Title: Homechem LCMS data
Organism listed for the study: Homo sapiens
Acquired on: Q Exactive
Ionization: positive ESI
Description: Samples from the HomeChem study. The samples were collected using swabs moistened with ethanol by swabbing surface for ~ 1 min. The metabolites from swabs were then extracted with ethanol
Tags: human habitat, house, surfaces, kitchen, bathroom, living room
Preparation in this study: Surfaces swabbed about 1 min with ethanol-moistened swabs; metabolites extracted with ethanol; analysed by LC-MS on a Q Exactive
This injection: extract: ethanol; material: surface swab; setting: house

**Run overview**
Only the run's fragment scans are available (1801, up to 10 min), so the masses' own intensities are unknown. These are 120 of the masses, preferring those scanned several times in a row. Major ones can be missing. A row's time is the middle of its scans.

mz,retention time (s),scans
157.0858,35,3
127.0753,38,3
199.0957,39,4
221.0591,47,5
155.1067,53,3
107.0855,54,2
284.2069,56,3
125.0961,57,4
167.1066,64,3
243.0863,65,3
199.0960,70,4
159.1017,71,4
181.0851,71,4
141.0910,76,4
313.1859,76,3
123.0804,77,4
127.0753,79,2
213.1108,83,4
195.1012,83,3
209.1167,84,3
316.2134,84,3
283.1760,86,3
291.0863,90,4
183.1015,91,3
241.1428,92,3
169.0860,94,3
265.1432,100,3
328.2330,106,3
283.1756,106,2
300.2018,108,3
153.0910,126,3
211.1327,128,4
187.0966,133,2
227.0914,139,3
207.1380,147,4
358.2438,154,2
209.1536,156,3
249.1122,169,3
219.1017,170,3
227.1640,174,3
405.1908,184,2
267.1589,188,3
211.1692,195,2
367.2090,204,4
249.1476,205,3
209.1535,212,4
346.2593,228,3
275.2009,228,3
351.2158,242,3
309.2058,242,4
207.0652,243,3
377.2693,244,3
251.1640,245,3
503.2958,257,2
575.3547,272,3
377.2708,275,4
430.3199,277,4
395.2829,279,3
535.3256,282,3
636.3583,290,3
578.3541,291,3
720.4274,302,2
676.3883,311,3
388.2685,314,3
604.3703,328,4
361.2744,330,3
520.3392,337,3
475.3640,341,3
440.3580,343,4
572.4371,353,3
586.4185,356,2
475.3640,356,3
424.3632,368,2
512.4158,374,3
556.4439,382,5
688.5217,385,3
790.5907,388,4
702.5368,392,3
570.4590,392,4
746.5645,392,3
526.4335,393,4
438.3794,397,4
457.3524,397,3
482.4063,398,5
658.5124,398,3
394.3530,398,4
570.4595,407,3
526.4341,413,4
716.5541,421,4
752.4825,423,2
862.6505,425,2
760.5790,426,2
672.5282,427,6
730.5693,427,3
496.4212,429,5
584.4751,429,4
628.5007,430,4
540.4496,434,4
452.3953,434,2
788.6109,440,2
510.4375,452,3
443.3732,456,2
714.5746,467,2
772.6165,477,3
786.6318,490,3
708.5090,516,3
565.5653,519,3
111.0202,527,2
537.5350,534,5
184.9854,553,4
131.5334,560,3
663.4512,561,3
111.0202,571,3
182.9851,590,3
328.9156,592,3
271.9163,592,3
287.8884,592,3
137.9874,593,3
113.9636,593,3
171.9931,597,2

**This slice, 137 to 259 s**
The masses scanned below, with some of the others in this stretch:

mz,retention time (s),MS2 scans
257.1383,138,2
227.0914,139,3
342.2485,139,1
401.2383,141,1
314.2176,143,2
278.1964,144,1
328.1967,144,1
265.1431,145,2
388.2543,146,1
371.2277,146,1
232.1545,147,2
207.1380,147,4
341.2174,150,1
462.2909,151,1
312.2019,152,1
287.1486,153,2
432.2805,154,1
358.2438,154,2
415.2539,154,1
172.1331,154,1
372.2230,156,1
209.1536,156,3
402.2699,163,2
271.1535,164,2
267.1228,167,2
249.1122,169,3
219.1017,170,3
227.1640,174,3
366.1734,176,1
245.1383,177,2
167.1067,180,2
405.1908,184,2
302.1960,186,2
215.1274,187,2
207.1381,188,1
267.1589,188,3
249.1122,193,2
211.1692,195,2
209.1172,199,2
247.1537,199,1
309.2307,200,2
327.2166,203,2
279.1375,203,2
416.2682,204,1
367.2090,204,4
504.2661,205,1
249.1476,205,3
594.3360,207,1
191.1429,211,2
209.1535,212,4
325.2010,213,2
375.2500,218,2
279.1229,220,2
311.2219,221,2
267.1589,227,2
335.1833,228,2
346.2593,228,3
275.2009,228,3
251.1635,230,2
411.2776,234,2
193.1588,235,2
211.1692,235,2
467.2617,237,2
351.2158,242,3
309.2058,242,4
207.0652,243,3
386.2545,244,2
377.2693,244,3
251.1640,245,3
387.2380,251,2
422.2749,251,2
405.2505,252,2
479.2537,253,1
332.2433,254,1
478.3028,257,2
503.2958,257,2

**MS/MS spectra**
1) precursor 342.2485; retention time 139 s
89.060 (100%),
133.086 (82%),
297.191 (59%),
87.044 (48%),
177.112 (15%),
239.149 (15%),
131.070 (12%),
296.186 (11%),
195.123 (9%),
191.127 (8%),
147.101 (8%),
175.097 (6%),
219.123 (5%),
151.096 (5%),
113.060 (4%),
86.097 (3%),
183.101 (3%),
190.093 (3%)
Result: C15H36NO7+; most likely C15H32O7 as [M+NH4]+. No structure assigned.
Annotated peaks: 87.044 C4H7O2+; 89.060 C4H9O2+; 113.060 C6H9O2+; 131.070 C6H11O3+; 133.086 C6H13O3+; 147.101 C7H15O3+; 151.096 C6H15O4+; 175.097 C8H15O4+; 177.112 C8H17O4+; 195.123 C8H19O5+; 239.149 C10H23O6+; 297.191 C13H29O7+ (C2H7N lost)

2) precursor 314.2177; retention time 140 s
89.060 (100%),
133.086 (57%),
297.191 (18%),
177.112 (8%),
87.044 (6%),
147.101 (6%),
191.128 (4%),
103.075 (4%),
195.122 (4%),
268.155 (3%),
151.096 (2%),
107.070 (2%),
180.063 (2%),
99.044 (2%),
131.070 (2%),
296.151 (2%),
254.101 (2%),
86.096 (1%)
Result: C13H32NO7+; most likely C13H28O7 as [M+NH4]+. No structure assigned. Class: Organooxygen compounds.
Annotated peaks: 87.044 C4H7O2+; 89.060 C4H9O2+; 133.086 C6H13O3+; 147.101 C7H15O3+; 297.191 C13H29O7+ (NH3 lost)

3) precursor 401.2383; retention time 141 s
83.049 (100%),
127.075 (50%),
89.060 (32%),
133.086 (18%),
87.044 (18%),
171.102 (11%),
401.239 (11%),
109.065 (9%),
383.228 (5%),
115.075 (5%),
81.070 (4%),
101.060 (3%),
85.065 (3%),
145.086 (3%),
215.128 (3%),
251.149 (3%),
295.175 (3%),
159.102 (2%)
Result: C17H37O10+; most likely C17H36O10 as [M+H]+. No structure assigned.
Annotated peaks: 81.070 C6H9+; 83.049 C5H7O+; 87.044 C4H7O2+; 89.060 C4H9O2+; 109.065 C7H9O+; 115.075 C6H11O2+; 127.075 C7H11O2+; 133.086 C6H13O3+; 171.102 C9H15O3+; 383.228 C17H35O9+ (H2O lost); 401.239 C17H37O10+ (precursor)

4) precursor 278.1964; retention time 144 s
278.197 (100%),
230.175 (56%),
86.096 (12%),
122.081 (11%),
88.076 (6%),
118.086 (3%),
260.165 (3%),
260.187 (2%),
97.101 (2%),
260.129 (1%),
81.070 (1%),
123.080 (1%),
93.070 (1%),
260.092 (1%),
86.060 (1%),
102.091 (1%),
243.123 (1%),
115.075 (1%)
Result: Tentative composition C13H28NO5+.
Annotated peaks: 86.096 C5H12N+; 88.076 C4H10NO+; 118.086 C5H12NO2+; 122.081 C4H12NO3+; 230.175 C12H24NO3+ (CH4O2 lost); 278.197 C13H28NO5+ (precursor)

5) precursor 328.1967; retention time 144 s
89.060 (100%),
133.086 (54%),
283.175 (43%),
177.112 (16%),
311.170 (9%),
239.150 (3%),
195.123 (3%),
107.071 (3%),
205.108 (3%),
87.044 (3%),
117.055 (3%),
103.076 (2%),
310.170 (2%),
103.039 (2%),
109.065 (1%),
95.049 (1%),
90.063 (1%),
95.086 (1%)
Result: [M+NH4]+ of C13H26O8, probably O=COCCOCCOCCOCCOCCOCCO.
Annotated peaks: 89.060 C4H9O2+ (piece *CCOCCO); 133.086 C6H13O3+ (piece *CCOCCOCCO); 177.112 C8H17O4+ (piece *CCOCCOCCOCCO); 283.175 C12H27O7+ (CH3NO lost); 311.170 C13H27O8+ (NH3 lost)
Ranked candidates for C13H26O8 [M+NH4]+: 0.73 O=COCCOCCOCCOCCOCCOCCO; 0.27 none of these

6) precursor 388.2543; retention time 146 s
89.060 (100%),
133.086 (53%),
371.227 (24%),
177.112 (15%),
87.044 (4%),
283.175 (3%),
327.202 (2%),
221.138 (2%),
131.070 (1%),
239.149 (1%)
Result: C16H34O9, seen as [M+NH4]+; assigned to Octaethylene glycol, OCCOCCOCCOCCOCCOCCOCCOCCO. Class: Organooxygen compounds.
Annotated peaks: 89.060 C4H9O2+ (piece *CCOCCO); 133.086 C6H13O3+ (piece *CCOCCOCCO); 177.112 C8H17O4+ (piece *CCOCCOCCOCCO); 371.227 C16H35O9+ (NH3 lost)
Ranked candidates for C16H34O9 [M+NH4]+: 0.91 Octaethylene glycol, OCCOCCOCCOCCOCCOCCOCCOCCO; 0.09 none of these

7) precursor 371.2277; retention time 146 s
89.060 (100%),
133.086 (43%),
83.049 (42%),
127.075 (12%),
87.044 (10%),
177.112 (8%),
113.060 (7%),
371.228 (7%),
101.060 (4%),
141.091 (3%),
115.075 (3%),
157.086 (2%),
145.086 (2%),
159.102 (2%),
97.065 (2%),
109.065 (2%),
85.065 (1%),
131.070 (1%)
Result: Comes out with scan 6, and together they fit one molecule, C16H34O9, as [M+NH4]+ there and [M+H]+ here. The ion is then C16H35O9+.
Annotated peaks: 83.049 C5H7O+; 87.044 C4H7O2+; 89.060 C4H9O2+; 113.060 C6H9O2+; 127.075 C7H11O2+; 133.086 C6H13O3+; 177.112 C8H17O4+; 371.228 C16H35O9+ (precursor)

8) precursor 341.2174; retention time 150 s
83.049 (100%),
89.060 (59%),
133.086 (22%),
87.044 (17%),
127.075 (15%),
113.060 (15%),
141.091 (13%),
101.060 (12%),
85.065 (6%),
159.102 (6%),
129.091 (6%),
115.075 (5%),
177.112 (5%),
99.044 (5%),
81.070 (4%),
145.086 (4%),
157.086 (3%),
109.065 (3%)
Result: [M+H]+ of C15H32O8; best candidate, uncertain: COCCOCCOCCOCCOCCOCCOCCO. Class: Organooxygen compounds. This scan alone may not settle the call.
Annotated peaks: 81.070 C6H9+; 83.049 C5H7O+; 85.065 C5H9O+; 87.044 C4H7O2+; 89.060 C4H9O2+; 99.044 C5H7O2+; 101.060 C5H9O2+; 113.060 C6H9O2+; 115.075 C6H11O2+; 127.075 C7H11O2+; 129.091 C7H13O2+; 133.086 C6H13O3+; 141.091 C8H13O2+; 159.102 C8H15O3+; 177.112 C8H17O4+
Ranked candidates for C15H32O8 [M+H]+: 0.62 COCCOCCOCCOCCOCCOCCOCCO; 0.38 none of these

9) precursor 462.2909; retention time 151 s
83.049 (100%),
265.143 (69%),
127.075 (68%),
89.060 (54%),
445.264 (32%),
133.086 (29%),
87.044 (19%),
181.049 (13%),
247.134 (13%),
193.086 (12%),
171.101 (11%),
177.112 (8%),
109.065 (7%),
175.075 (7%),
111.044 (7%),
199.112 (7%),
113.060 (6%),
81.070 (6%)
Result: C19H44NO11+; most likely C19H40O11 as [M+NH4]+. No structure assigned.
Annotated peaks: 81.070 C6H9+; 83.049 C5H7O+; 87.044 C4H7O2+; 89.060 C4H9O2+; 109.065 C7H9O+; 111.044 C6H7O2+; 113.060 C6H9O2+; 127.075 C7H11O2+; 133.086 C6H13O3+; 171.101 C9H15O3+; 175.075 C11H11O2+; 177.112 C8H17O4+; 181.049 C9H9O4+; 193.086 C11H13O3+; 199.112 C14H15O+; 247.134 C15H19O3+; 445.264 C19H41O11+ (NH3 lost)

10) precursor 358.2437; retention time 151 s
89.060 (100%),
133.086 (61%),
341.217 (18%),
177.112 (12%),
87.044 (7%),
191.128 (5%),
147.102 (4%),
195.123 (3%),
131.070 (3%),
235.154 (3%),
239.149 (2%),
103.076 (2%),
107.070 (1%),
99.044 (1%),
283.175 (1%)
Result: Comes out with scan 8, and together they fit one molecule, C15H32O8, as [M+H]+ there and [M+NH4]+ here. The ion is then C15H36NO8+.
Annotated peaks: 87.044 C4H7O2+; 89.060 C4H9O2+; 133.086 C6H13O3+; 147.102 C7H15O3+; 177.112 C8H17O4+; 191.128 C9H19O4+; 341.217 C15H33O8+ (NH3 lost)

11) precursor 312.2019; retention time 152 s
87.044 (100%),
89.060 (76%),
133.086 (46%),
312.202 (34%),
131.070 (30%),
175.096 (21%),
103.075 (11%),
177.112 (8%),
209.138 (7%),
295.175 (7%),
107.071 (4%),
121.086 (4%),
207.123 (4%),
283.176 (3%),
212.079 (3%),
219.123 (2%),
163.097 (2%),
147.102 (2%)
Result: C13H30NO7+; most likely C13H26O7 as [M+NH4]+. No structure assigned.
Annotated peaks: 87.044 C4H7O2+; 89.060 C4H9O2+; 103.075 C5H11O2+; 131.070 C6H11O3+; 133.086 C6H13O3+; 177.112 C8H17O4+; 209.138 C9H21O5+; 295.175 C13H27O7+ (NH3 lost); 312.202 C13H30NO7+ (precursor)
Ranked candidates for C13H26O7 [M+NH4]+: 0.29 COCCOCCOCCOCCOCCC(=O)OC; 0.04 OCCOCCOCCOCCOCCOCC1CO1; 0.04 COCCOCCOCCOCCOCCOCC=O; 0.63 none of these

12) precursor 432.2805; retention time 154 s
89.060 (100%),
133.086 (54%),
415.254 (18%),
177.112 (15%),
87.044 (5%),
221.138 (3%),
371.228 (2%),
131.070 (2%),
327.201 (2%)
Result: [M+NH4]+ of C18H38O10, probably Nonaethylene glycol, OCCOCCOCCOCCOCCOCCOCCOCCOCCO. Class: Organooxygen compounds.
Annotated peaks: 87.044 C4H7O2+; 89.060 C4H9O2+ (piece *CCOCCO); 133.086 C6H13O3+ (piece *CCOCCOCCO); 177.112 C8H17O4+ (piece *CCOCCOCCOCCO); 415.254 C18H39O10+ (NH3 lost)
Ranked candidates for C18H38O10 [M+NH4]+: 0.88 Nonaethylene glycol, OCCOCCOCCOCCOCCOCCOCCOCCOCCO; 0.12 none of these

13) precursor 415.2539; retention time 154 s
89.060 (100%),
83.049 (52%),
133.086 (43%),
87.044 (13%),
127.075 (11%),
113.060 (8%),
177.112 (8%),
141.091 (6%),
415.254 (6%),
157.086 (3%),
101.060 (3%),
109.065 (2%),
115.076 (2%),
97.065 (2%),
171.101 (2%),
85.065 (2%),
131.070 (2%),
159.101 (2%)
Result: Elutes with scan 12, and together they fit one molecule, C18H38O10, as [M+NH4]+ there and [M+H]+ here. That would make the ion C18H39O10+.
Annotated peaks: 83.049 C5H7O+; 87.044 C4H7O2+; 89.060 C4H9O2+; 113.060 C6H9O2+; 127.075 C7H11O2+; 133.086 C6H13O3+; 141.091 C8H13O2+; 177.112 C8H17O4+; 415.254 C18H39O10+ (precursor)

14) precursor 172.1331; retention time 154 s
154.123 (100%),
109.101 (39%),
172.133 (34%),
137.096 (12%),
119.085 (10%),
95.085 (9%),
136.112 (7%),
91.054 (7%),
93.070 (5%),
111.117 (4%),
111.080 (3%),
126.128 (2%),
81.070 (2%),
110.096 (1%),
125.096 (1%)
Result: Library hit: gabapentin; C9H17NO2; [M+H]+; NCC1(CC(=O)O)CCCCC1.
Annotated peaks: 81.070 C6H9+ (C3H9NO2 lost); 91.054 C7H7+; 93.070 C7H9+; 95.085 C7H11+ (C2H7NO2 lost); 109.101 C8H13+ (CH5NO2 lost); 110.096 C7H12N+ (C2H6O2 lost); 119.085 C9H11+ (2 H2O + NH3 lost); 126.128 C8H16N+ (CH2O2 lost); 136.112 C9H14N+ (2 H2O lost); 137.096 C9H13O+ (H2O + NH3 lost); 154.123 C9H16NO+ (H2O lost); 172.133 C9H18NO2+ (precursor)

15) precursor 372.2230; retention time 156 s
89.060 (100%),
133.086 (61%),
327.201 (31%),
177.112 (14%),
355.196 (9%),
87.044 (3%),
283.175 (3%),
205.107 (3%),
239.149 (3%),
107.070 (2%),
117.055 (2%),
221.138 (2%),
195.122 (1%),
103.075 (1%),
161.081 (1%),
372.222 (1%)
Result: C15H34NO9+; most likely C15H30O9 as [M+NH4]+. No structure assigned. Class: Carboxylic acids and derivatives.
Annotated peaks: 89.060 C4H9O2+; 133.086 C6H13O3+; 177.112 C8H17O4+; 327.201 C14H31O8+ (CH3NO lost); 355.196 C15H31O9+ (NH3 lost); 372.222 C15H34NO9+ (precursor)
Ranked candidates for C15H30O9 [M+NH4]+: 0.43 O=C(O)CCOCCOCCOCCOCCOCCOCCO; 0.09 COC(=O)COCCOCCOCCOCCOCCOCCO; 0.48 none of these

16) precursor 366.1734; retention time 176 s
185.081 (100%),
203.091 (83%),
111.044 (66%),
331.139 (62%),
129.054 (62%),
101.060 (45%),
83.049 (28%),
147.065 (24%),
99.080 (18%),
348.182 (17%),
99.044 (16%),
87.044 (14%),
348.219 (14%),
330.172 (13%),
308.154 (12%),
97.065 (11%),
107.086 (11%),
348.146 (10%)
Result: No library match. Formula candidates: C13H29NNaO9+ 0.09. By mass alone: 129.054 C6H9O3+, 111.044 C6H7O2+, 107.086 C8H11+, 101.060 C5H9O2+, 99.080 C6H11O+, 99.044 C5H7O2+, 97.065 C6H9O+, 87.044 C4H7O2+, 83.049 C5H7O+.

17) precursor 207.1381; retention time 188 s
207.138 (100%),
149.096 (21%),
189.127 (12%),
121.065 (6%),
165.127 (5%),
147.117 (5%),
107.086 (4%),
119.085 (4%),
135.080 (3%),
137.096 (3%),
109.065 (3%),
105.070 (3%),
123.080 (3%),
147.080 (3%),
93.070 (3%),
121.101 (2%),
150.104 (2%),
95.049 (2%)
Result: Ion formula C13H19O2+; adduct and structure open.
Annotated peaks: 93.070 C7H9+; 95.049 C6H7O+; 105.070 C8H9+; 107.086 C8H11+; 109.065 C7H9O+ (C6H10O lost); 119.085 C9H11+ (C4H8O2 lost); 121.065 C8H9O+ (C5H10O lost); 121.101 C9H13+ (C4H6O2 lost); 123.080 C8H11O+ (C5H8O lost); 135.080 C9H11O+ (C4H8O lost); 137.096 C9H13O+ (C4H6O lost); 147.080 C10H11O+ (C3H8O lost); 147.117 C11H15+ (C2H4O2 lost); 149.096 C10H13O+ (C3H6O lost); 150.104 C10H14O+•; 165.127 C11H17O+ (C2H2O lost); 189.127 C13H17O+ (H2O lost); 207.138 C13H19O2+ (precursor)

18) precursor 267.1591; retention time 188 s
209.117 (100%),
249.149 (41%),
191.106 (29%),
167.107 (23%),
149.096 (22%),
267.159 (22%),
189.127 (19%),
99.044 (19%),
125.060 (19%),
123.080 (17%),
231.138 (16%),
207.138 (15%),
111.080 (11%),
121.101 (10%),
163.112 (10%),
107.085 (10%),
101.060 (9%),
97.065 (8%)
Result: Ion formula C15H23O4+; adduct and structure open.
Annotated peaks: 97.065 C6H9O+; 99.044 C5H7O2+; 101.060 C5H9O2+; 107.085 C8H11+; 111.080 C7H11O+; 121.101 C9H13+; 123.080 C8H11O+; 125.060 C7H9O2+; 149.096 C10H13O+; 163.112 C11H15O+; 167.107 C10H15O2+; 189.127 C13H17O+ (C2H6O3 lost); 191.106 C12H15O2+ (C3H8O2 lost); 207.138 C13H19O2+ (C2H4O2 lost); 209.117 C12H17O3+ (C3H6O lost); 231.138 C15H19O2+ (2 H2O lost); 249.149 C15H21O3+ (H2O lost); 267.159 C15H23O4+ (precursor)

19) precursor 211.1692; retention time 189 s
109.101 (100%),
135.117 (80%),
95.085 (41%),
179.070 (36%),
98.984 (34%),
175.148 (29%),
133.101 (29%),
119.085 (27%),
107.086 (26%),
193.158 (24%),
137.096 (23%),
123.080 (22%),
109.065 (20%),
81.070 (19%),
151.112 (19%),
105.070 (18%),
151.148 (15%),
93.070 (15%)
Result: Ion formula C13H23O2+; adduct and structure open.
Annotated peaks: 81.070 C6H9+; 93.070 C7H9+; 95.085 C7H11+; 105.070 C8H9+; 107.086 C8H11+; 109.065 C7H9O+; 109.101 C8H13+; 123.080 C8H11O+ (C5H12O lost); 133.101 C10H13+; 135.117 C10H15+ (C3H8O2 lost); 137.096 C9H13O+ (C4H10O lost); 151.112 C10H15O+ (C3H8O lost); 151.148 C11H19+ (C2H4O2 lost); 175.148 C13H19+ (2 H2O lost); 193.158 C13H21O+ (H2O lost)

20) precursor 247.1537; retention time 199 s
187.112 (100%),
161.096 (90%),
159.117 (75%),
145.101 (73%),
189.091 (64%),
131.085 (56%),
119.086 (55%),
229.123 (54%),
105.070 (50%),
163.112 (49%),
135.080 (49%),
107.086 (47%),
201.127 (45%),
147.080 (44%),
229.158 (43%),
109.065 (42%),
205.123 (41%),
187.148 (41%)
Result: Ion formula C12H23O5+; adduct and structure open. Another ion of the same compound would help confirm this.
Annotated peaks: 105.070 C8H9+; 107.086 C8H11+; 109.065 C7H9O+; 119.086 C9H11+; 131.085 C10H11+; 135.080 C9H11O+; 145.101 C11H13+; 147.080 C10H11O+; 161.096 C11H13O+; 163.112 C11H15O+

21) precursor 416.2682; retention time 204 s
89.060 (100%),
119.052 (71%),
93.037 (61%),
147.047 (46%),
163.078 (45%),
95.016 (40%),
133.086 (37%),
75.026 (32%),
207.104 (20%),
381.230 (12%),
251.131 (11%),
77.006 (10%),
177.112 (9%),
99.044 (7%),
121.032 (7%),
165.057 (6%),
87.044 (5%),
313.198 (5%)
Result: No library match. Formula: undetermined. Neutral losses: H2O + NH3 to 381.230. By mass alone: 133.086 C6H13O3+, 99.044 C5H7O2+, 89.060 C4H9O2+.

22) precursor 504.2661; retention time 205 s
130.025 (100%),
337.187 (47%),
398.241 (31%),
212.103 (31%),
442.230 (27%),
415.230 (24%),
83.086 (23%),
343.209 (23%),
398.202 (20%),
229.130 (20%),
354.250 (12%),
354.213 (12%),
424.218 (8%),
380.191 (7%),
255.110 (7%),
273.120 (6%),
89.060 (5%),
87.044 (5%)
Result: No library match. Formula: undetermined. By mass alone: 89.060 C4H9O2+, 87.044 C4H7O2+, 83.086 C6H11+.

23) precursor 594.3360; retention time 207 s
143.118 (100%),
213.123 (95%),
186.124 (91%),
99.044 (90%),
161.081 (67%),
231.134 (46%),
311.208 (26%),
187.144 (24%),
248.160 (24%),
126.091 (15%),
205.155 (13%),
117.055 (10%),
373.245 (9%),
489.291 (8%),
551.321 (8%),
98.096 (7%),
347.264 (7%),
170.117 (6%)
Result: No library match. Formula: undetermined. By mass alone: 161.081 C7H13O4+, 143.118 C7H15N2O+, 126.091 C7H12NO+, 117.055 C5H9O3+, 99.044 C5H7O2+, 98.096 C6H12N+.

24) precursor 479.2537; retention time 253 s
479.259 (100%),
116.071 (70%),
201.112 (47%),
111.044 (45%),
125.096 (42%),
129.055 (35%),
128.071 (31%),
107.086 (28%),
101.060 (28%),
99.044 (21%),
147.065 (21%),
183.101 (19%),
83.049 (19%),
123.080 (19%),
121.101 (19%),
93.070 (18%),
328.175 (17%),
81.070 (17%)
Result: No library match. Formula candidates: C28H35N2O5+ 0.70. If right, neutral C28H34N2O5, [M+H]+. Under C28H35N2O5+: fragments: 201.112 C10H17O4+, 183.101 C10H15O3+, 147.065 C6H11O4+, 129.055 C6H9O3+, 128.071 C6H10NO2+, 125.096 C8H13O+, 123.080 C8H11O+, 121.101 C9H13+, 116.071 C5H10NO2+, 111.044 C6H7O2+, 107.086 C8H11+, 101.060 C5H9O2+, 99.044 C5H7O2+, 93.070 C7H9+, 83.049 C5H7O+, 81.070 C6H9+.

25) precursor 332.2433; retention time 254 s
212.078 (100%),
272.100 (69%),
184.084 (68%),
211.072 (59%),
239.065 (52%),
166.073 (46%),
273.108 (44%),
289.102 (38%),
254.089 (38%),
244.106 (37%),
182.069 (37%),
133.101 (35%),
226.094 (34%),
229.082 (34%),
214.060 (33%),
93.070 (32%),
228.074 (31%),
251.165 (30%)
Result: Tentative composition C17H34NO5+. This scan alone may not settle the call.

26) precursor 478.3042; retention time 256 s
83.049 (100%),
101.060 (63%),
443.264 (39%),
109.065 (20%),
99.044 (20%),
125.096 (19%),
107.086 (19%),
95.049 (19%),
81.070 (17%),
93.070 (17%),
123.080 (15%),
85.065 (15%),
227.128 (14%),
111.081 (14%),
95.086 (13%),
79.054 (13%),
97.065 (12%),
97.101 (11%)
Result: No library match. Formula: undetermined. By mass alone: 125.096 C8H13O+, 123.080 C8H11O+, 111.081 C7H11O+, 109.065 C7H9O+, 107.086 C8H11+, 101.060 C5H9O2+, 99.044 C5H7O2+, 97.101 C7H13+, 97.065 C6H9O+, 95.086 C7H11+, 95.049 C6H7O+, 93.070 C7H9+, 85.065 C5H9O+, 83.049 C5H7O+, 81.070 C6H9+, 79.054 C6H7+.

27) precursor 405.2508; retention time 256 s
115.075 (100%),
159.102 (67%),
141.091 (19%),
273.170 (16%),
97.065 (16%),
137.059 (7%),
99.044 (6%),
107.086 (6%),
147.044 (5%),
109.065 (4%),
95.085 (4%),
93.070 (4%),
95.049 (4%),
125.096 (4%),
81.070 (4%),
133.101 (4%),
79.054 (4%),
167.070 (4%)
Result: Tentative composition C24H34N2NaO2+. Another ion of the same compound would help confirm this.
Annotated peaks: 93.070 C7H9+; 95.085 C7H11+; 97.065 C6H9O+; 99.044 C5H7O2+; 107.086 C8H11+; 109.065 C7H9O+; 115.075 C6H11O2+; 137.059 C8H9O2+; 141.091 C8H13O2+; 147.044 C9H7O2+; 273.170 C15H24NNaO2+•

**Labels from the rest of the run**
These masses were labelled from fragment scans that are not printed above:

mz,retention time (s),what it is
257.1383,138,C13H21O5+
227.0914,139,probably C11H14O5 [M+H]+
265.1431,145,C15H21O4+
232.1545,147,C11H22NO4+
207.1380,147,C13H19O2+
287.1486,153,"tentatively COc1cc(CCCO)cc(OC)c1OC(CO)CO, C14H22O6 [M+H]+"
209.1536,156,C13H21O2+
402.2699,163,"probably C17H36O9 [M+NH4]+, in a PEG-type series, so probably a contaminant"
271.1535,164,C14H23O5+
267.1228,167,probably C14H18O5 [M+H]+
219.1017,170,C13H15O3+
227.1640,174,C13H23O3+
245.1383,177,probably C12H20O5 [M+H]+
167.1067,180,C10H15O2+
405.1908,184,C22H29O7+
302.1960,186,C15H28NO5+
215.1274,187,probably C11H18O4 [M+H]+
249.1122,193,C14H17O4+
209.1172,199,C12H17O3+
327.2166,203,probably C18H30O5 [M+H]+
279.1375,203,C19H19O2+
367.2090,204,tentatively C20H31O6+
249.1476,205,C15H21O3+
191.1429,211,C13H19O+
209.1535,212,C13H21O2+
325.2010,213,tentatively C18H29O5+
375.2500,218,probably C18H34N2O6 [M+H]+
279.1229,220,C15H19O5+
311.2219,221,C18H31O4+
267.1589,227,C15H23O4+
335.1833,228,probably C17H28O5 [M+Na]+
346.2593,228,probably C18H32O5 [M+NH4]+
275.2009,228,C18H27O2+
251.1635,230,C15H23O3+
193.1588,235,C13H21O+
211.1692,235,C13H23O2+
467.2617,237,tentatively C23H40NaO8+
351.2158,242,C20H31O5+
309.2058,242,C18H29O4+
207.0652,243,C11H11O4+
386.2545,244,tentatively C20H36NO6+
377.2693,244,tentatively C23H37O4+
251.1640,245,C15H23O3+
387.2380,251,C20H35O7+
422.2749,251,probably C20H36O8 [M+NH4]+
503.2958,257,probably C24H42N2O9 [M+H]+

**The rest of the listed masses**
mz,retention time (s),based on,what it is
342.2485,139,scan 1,probably C15H32O7 [M+NH4]+
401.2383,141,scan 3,probably C17H36O10 [M+H]+
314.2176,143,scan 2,"probably C13H28O7 [M+NH4]+, in a PEG-type series, so probably a contaminant"
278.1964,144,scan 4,tentatively C13H28NO5+
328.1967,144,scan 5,"likely O=COCCOCCOCCOCCOCCOCCO, C13H26O8 [M+NH4]+, usually a lab contaminant"
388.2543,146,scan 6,"Octaethylene glycol, C16H34O9 [M+NH4]+, usually a lab contaminant"
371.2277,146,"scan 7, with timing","probably [M+H]+ of the molecule that gives 388.2543 (Octaethylene glycol), usually a lab contaminant"
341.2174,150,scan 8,"tentatively COCCOCCOCCOCCOCCOCCOCCO, C15H32O8 [M+H]+, usually a lab contaminant"
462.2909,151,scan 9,probably C19H40O11 [M+NH4]+
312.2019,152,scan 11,probably C13H26O7 [M+NH4]+
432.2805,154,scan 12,"likely Nonaethylene glycol, C18H38O10 [M+NH4]+, usually a lab contaminant"
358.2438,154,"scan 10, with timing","probably [M+NH4]+ of the molecule that gives 341.2174 (tentatively COCCOCCOCCOCCOCCOCCOCCO), usually a lab contaminant"
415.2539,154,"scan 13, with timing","probably [M+H]+ of the molecule that gives 432.2805 (likely Nonaethylene glycol), usually a lab contaminant"
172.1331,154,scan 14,"putatively gabapentin, C9H17NO2 [M+H]+"
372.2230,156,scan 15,probably C15H30O9 [M+NH4]+
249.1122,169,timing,probably [M+H-H2O]+ of the molecule that gives 267.1228 (C14H18O5)
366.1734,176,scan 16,unassigned
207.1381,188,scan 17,C13H19O2+
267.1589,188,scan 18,C15H23O4+
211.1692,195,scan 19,C13H23O2+
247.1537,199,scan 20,probably C12H23O5+
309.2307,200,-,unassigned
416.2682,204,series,"likely an ethoxylated polymer, one of a series with steps of C2H4O"
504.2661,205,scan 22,unassigned
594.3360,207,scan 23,unassigned
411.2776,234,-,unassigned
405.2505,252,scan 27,tentatively C24H34N2NaO2+
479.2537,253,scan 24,unassigned
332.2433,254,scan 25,tentatively C17H34NO5+
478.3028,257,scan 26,unassigned

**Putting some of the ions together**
- At 146 s, 2 masses probably come from one molecule, Octaethylene glycol (C16H34O9), usually a lab contaminant: 388.2543 [M+NH4]+ and 371.2277 [M+H]+.
- At 150 s, 2 masses probably come from one molecule, tentatively COCCOCCOCCOCCOCCOCCOCCO (C15H32O8), usually a lab contaminant: 341.2174 [M+H]+ and 358.2438 [M+NH4]+.
- At 154 s, 2 masses probably come from one molecule, likely Nonaethylene glycol (C18H38O10), usually a lab contaminant: 432.2805 [M+NH4]+ and 415.2539 [M+H]+.
- At 167 s, 2 masses probably come from one molecule, C14H18O5: 267.1228 [M+H]+ and 249.1122 [M+H-H2O]+.